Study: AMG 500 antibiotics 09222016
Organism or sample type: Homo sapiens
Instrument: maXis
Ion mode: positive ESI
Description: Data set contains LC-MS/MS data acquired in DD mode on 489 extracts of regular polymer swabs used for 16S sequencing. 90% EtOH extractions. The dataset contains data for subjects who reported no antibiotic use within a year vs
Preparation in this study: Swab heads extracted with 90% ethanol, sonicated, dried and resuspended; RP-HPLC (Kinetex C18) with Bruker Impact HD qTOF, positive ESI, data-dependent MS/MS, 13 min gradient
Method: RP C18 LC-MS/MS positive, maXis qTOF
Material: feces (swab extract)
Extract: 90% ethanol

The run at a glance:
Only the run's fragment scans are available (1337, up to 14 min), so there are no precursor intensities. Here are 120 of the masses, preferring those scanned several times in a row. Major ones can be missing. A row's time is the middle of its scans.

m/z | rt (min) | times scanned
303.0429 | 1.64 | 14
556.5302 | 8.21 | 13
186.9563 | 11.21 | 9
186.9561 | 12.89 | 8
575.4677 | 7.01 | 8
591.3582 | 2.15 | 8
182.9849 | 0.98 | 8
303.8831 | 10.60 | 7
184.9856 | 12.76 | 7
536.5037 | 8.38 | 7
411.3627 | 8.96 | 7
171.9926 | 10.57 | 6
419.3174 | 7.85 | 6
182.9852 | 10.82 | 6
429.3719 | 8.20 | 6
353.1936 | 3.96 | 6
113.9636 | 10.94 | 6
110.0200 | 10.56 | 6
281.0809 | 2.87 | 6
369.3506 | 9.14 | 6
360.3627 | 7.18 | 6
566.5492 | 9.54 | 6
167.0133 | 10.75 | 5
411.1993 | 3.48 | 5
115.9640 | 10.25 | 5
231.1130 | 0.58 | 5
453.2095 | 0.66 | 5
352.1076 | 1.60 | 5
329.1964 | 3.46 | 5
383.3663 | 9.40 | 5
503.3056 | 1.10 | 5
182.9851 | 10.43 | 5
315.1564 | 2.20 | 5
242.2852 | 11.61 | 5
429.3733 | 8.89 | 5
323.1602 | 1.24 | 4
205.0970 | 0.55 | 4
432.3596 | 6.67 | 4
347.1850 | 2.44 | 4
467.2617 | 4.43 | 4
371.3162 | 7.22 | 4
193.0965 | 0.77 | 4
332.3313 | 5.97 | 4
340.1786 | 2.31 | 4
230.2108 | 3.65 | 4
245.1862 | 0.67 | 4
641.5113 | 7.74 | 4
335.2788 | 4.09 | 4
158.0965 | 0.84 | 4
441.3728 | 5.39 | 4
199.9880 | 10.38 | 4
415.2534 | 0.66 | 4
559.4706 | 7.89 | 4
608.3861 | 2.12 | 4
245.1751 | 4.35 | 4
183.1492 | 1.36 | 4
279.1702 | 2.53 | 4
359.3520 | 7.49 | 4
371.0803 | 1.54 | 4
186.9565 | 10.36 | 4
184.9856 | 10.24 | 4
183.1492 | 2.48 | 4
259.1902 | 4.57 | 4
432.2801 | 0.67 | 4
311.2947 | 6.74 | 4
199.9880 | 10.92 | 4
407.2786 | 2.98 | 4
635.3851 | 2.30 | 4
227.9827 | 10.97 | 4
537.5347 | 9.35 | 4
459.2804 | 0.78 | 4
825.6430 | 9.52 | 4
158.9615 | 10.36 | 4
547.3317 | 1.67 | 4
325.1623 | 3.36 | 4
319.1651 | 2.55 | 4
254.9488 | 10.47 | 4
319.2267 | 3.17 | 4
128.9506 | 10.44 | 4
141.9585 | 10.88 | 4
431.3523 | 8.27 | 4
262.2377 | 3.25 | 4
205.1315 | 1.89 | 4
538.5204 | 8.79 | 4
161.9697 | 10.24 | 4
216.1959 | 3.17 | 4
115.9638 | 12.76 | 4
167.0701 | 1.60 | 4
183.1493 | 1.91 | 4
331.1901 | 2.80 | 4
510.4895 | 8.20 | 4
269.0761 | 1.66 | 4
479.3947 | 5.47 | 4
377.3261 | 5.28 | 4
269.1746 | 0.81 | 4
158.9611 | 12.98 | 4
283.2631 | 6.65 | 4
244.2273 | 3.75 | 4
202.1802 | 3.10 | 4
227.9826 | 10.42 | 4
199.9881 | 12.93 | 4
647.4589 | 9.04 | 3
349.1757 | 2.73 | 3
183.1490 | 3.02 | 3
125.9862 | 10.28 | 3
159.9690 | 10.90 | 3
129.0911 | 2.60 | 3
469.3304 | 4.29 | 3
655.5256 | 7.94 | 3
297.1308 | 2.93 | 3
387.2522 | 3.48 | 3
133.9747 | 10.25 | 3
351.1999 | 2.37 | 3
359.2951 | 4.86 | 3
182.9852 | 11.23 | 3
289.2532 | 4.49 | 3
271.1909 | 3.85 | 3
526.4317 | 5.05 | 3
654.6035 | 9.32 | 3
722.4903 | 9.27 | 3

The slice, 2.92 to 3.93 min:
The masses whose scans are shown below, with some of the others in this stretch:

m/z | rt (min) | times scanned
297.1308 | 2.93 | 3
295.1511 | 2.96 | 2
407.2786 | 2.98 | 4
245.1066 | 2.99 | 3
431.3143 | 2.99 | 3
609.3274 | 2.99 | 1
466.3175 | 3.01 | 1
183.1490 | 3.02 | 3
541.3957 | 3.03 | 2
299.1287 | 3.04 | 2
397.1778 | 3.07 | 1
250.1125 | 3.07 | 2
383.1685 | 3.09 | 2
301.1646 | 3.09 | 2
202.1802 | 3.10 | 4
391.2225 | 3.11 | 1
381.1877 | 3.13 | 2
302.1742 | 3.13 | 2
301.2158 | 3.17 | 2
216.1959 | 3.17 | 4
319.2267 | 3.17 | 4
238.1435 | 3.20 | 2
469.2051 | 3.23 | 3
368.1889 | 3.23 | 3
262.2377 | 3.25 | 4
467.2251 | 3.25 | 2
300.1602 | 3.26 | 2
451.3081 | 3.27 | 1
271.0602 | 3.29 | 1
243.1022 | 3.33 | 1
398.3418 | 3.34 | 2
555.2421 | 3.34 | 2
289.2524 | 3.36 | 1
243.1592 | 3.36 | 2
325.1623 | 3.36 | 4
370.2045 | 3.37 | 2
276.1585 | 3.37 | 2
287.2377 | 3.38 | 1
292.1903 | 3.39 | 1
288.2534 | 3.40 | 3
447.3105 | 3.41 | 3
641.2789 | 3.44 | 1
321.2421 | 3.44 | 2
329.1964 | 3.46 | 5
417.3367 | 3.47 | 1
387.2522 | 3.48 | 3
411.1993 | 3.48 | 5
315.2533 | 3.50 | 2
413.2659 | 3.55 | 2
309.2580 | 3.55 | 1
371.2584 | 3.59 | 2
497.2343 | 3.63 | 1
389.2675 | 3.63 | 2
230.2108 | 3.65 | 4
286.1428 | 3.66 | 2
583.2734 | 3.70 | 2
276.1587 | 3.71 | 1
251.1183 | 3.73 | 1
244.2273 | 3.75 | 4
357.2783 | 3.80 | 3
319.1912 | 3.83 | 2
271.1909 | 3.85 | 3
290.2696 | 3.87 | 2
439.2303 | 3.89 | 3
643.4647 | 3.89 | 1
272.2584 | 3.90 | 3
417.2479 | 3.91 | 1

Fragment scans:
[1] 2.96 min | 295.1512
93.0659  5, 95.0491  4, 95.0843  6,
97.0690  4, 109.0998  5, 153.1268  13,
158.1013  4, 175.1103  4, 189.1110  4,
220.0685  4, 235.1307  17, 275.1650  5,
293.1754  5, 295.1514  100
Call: Precursor loses C2H4O2 to 235.1307. Assigned ions: 235.1307 C12H20NaO3+, 189.1110 C9H17O4+, 153.1268 C10H17O+, 95.0491 C6H7O+. Tentative composition C14H24NaO5+.

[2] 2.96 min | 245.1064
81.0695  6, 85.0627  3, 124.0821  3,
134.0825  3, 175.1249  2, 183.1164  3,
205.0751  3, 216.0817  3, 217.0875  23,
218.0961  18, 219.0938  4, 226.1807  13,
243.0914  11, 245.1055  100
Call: Precursor loses HCN to 218.0961. Fragments with one fitting formula: 81.0695 C6H9+. Formula: undetermined. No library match.

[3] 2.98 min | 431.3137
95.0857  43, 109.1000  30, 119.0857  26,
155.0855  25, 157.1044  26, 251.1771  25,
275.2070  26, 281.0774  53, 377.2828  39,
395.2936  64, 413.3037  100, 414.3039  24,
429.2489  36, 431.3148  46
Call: Precursor loses H2O to 413.3037, 2 H2O to 395.2936, 3 H2O to 377.2828. Tentative composition C27H43O4+. This spectrum alone may not be enough to confirm it.

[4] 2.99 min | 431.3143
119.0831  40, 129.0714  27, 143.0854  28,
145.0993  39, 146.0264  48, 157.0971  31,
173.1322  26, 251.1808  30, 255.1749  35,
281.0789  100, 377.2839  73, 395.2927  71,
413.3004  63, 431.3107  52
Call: Precursor loses 2 H2O to 395.2927. Fragments with one fitting formula: 173.1322 C13H17+, 157.0971 C7H13N2O2+, 143.0854 C11H11+. Formula: undetermined. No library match.

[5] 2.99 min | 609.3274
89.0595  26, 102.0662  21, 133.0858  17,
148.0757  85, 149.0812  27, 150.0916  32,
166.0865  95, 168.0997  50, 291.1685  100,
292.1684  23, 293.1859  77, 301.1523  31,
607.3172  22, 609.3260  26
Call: C33H45N4O7+; most likely C33H44N4O7 as [M+H]+. No structure assigned. This scan alone may not settle the call.
Candidates for C33H44N4O7 [M+H]+, with the chance of each:
  0.22 CCC1=C(C)C(Cc2[nH]c(Cc3[nH]c(CC4NC(=O)C(C)=C4CCO)c(C)c3CCC(=O)O)c(CCC(=O)O)c2C)NC1=O
  0.03 CC=C1C(=O)NC(Cc2[nH]c(Cc3[nH]c(=CC4NC(=O)C(C)C4CC)c(=CO)c3CCC(=O)O)c(CCC(=O)O)c2C)C1C
  0.03 CCC1C(=O)NC(Cc2[nH]c(Cc3[nH]c(C=C4NC(=O)C(C)C4CC)c(C)c3CCC(=O)O)c(CCC(=O)O)c2C)C1=CO
  0.72 other

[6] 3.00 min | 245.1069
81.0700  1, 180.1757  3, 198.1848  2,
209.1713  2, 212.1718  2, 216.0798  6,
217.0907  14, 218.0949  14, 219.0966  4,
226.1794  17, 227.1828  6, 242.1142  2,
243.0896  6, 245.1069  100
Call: Precursor loses HCN to 218.0949. Fragments with one fitting formula: 81.0700 C6H9+. Formula: undetermined. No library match.

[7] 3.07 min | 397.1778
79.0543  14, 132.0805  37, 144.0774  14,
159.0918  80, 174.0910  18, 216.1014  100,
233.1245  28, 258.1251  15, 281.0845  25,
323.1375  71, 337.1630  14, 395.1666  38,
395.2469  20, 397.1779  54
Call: Fragments with one fitting formula: 159.0918 C10H11N2+, 132.0805 C9H10N+, 79.0543 C6H7+. Formula: undetermined. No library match.

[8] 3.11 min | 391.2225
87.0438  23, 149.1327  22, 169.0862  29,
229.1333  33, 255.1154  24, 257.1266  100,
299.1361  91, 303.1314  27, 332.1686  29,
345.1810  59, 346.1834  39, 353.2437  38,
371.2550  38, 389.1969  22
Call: Precursor loses C2H6O to 345.1810. Fragments with one fitting formula: 169.0862 C9H13O3+, 149.1327 C11H17+, 87.0438 C4H7O2+. Formula: undetermined. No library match.

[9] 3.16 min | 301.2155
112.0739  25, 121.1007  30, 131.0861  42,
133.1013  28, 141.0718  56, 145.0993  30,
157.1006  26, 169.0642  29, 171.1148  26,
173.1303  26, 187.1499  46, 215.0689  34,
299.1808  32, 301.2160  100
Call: Peaks explained: 133.1013 C10H13+, 131.0861 C10H11+, 121.1007 C9H13+. Composition C20H29O2+; not identified further.

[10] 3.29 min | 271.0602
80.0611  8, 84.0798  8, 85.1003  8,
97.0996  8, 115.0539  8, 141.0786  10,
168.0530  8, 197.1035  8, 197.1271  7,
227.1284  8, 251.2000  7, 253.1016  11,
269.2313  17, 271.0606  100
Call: Fragments with one fitting formula: 115.0539 C9H7+. Formula: undetermined. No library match.

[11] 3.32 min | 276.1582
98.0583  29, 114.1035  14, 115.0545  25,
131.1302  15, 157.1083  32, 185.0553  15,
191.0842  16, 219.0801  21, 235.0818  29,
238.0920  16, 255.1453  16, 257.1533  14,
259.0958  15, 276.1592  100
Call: Tentative composition C16H22NO3+. This scan alone may not settle the call.

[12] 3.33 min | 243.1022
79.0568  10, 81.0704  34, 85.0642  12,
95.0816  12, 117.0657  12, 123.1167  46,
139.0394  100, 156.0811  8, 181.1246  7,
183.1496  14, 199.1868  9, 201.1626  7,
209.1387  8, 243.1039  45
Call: Peaks explained: 139.0394 C7H7O3+, 85.0642 C5H9O+, 81.0704 C6H9+. Tentative composition C15H15O3+.

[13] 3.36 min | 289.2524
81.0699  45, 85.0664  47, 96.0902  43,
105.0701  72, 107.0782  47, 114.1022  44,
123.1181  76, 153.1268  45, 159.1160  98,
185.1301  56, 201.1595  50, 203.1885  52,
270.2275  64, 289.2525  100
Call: Fragment formulas: 159.1160 C12H15+, 105.0701 C8H9+. Composition C20H33O+; not identified further. Some main peaks are unassigned, so the spectrum may be mixed.

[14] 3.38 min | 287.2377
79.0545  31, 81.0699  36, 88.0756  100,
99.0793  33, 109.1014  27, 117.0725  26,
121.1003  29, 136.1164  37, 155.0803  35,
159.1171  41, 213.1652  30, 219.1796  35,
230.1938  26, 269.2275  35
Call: Precursor loses H2O to 269.2275. Assigned product ions: 159.1171 C12H15+, 121.1003 C9H13+, 109.1014 C8H13+, 99.0793 C6H11O+, 81.0699 C6H9+, 79.0545 C6H7+. Tentative composition C20H31O+. Some main peaks are unassigned, so the spectrum may be mixed.

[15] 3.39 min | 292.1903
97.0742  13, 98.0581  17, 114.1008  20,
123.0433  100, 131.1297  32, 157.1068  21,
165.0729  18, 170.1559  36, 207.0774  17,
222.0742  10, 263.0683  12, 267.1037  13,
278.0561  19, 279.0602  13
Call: Tentative composition C17H26NO3+.

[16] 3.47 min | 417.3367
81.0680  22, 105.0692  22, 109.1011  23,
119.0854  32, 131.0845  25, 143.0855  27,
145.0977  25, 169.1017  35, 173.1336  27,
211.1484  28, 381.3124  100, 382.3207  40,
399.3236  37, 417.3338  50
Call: Assigned ions: 399.3236 C27H43O2+, 211.1484 C16H19+, 169.1017 C13H13+, 119.0854 C9H11+. Composition C27H45O3+; not identified further.

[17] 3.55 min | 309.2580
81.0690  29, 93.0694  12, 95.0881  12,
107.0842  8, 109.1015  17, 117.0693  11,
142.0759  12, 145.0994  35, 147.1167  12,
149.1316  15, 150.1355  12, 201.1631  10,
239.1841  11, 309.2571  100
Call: Tentative composition C23H33+. Possibly formed in the source.

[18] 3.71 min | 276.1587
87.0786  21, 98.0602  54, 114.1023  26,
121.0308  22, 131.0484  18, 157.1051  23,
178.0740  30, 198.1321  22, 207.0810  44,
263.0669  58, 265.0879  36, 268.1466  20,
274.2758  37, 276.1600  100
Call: Fragments with one fitting formula: 114.1023 C5H12N3+, 98.0602 C5H8NO+. Formula: undetermined. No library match.

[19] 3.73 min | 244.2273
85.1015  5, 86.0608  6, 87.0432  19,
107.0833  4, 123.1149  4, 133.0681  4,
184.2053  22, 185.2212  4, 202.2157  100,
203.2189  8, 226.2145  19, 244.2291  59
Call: Precursor loses C2H2O to 202.2157, C2H4O2 to 184.2053. Candidate ion formulas, none certain: C14H30NO2+, score 0.91. If right, neutral C14H29NO2, [M+H]+. Assuming C14H30NO2+: fragment formulas: 202.2157 C12H28NO+, 184.2053 C12H26N+. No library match.

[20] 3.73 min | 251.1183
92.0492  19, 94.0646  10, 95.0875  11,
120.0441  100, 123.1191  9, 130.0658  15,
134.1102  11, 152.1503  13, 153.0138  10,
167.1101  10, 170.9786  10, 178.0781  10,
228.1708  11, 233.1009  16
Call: Peaks explained: 130.0658 C9H8N+, 120.0441 C7H6NO+, 94.0646 C6H8N+, 92.0492 C6H6N+. C16H15N2O+; most likely C16H14N2O as [M+H]+. No structure assigned.

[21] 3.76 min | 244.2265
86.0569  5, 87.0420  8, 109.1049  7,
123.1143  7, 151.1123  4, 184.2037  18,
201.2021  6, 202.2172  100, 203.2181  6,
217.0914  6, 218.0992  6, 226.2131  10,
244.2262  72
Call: Tentative composition C14H30NO2+. This scan alone may not settle the call.

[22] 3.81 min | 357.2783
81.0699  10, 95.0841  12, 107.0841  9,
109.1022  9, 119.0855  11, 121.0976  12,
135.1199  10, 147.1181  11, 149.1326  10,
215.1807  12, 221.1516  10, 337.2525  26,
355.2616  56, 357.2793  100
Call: Assigned ions: 149.1326 C11H17+, 119.0855 C9H11+. Composition C24H37O2+; not identified further.

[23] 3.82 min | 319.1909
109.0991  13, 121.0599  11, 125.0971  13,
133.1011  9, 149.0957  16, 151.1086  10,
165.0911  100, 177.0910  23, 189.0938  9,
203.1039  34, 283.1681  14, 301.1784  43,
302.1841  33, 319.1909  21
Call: Fragment formulas: 301.1784 C19H25O3+, 165.0911 C10H13O2+. Composition C19H27O4+; not identified further.

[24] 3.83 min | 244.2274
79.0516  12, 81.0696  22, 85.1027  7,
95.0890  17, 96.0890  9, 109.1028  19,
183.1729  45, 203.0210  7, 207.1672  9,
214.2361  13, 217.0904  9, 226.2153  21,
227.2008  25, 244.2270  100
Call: Precursor loses NH3 to 227.2008. Assigned ions: 227.2008 C14H27O2+, 226.2153 C14H28NO+, 81.0696 C6H9+. Composition C14H30NO2+; not identified further.

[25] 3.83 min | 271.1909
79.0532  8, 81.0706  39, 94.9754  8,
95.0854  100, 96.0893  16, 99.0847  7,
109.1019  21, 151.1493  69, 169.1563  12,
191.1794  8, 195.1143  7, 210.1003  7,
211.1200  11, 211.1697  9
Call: C15H27O4+; most likely C15H26O4 as [M+H]+. No structure assigned. This scan alone may not settle the call.

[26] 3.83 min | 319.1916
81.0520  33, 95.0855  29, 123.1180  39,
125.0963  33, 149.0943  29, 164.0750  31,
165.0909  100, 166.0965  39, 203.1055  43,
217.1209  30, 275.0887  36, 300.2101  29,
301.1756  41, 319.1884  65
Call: Composition C19H27O4+; not identified further. This scan alone may not settle the call. Some main peaks are unassigned, so the spectrum may be mixed.

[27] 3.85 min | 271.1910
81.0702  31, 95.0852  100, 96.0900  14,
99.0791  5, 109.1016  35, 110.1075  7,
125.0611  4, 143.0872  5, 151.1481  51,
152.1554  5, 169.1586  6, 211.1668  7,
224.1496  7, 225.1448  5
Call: Assigned product ions: 151.1481 C11H19+, 109.1016 C8H13+, 95.0852 C7H11+. C15H27O4+; most likely C15H26O4 as [M+H]+. No structure assigned.

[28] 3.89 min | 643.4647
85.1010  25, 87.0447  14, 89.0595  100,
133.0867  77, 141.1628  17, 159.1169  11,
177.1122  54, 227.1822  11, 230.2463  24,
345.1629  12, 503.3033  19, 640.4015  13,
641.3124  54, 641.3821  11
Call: Fragments with one fitting formula: 159.1169 C12H15+, 141.1628 C10H21+, 89.0595 C4H9O2+, 87.0447 C4H7O2+, 85.1010 C6H13+. Formula: undetermined. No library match.

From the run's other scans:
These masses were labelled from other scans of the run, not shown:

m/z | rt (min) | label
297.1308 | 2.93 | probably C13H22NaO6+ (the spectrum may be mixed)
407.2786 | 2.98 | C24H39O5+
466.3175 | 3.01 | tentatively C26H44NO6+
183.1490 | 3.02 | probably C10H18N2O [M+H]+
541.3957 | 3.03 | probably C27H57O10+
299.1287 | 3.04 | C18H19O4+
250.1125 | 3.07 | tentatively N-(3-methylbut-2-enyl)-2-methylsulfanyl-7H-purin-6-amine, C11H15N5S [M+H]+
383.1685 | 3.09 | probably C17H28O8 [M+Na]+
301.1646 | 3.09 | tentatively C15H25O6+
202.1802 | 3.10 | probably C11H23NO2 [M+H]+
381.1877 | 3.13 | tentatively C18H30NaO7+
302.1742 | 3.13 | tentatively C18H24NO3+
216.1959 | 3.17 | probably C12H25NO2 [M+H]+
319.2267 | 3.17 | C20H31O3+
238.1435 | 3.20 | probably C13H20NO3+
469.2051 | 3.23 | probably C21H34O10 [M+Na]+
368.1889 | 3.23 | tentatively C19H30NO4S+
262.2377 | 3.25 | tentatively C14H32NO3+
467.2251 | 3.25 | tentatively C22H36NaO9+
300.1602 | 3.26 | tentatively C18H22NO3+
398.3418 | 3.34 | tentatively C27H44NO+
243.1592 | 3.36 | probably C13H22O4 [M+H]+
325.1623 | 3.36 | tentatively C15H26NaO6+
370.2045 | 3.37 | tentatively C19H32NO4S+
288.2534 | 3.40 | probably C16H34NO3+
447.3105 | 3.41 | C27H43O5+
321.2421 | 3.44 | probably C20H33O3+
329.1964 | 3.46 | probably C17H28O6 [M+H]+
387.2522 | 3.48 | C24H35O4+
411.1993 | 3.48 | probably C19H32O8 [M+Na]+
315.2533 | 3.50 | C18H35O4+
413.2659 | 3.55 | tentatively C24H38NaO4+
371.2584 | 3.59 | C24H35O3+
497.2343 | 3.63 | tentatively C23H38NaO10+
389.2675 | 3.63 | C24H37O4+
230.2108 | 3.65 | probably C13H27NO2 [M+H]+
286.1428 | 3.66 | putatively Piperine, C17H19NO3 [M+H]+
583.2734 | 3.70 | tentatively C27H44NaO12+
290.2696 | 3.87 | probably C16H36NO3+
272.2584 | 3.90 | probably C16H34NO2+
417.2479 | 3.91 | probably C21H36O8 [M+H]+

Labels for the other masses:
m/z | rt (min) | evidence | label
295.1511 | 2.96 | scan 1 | tentatively C14H24NaO5+
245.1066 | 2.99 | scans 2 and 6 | no label
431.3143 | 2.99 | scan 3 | tentatively C27H43O4+
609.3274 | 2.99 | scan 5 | probably C33H44N4O7 [M+H]+
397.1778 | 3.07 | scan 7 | no label
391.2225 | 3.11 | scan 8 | no label
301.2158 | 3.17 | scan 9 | probably C20H29O2+
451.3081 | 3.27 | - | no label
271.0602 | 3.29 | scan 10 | no label
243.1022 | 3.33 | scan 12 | tentatively C15H15O3+
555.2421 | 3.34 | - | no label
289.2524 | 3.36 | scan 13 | probably C20H33O+ (the spectrum may be mixed)
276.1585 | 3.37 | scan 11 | tentatively C16H22NO3+
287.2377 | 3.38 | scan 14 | tentatively C20H31O+ (the spectrum may be mixed)
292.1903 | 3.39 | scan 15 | tentatively C17H26NO3+
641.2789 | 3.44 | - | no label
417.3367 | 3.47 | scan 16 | probably C27H45O3+
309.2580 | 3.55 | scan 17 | tentatively C23H33+
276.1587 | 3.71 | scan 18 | no label
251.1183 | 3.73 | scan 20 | probably C16H14N2O [M+H]+
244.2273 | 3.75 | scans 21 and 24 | tentatively C14H30NO2+
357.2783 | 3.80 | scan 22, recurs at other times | probably C24H37O2+ (perhaps background, or a peak's tail)
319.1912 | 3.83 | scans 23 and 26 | C19H27O4+
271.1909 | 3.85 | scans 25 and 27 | probably C15H26O4 [M+H]+
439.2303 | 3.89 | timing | probably [M+Na]+ of the molecule that gives 417.2479 (C21H36O8)
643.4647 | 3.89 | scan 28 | no label

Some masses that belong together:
- At 3.91 min, 2 masses probably come from one molecule, C21H36O8: 417.2479 [M+H]+ and 439.2303 [M+Na]+.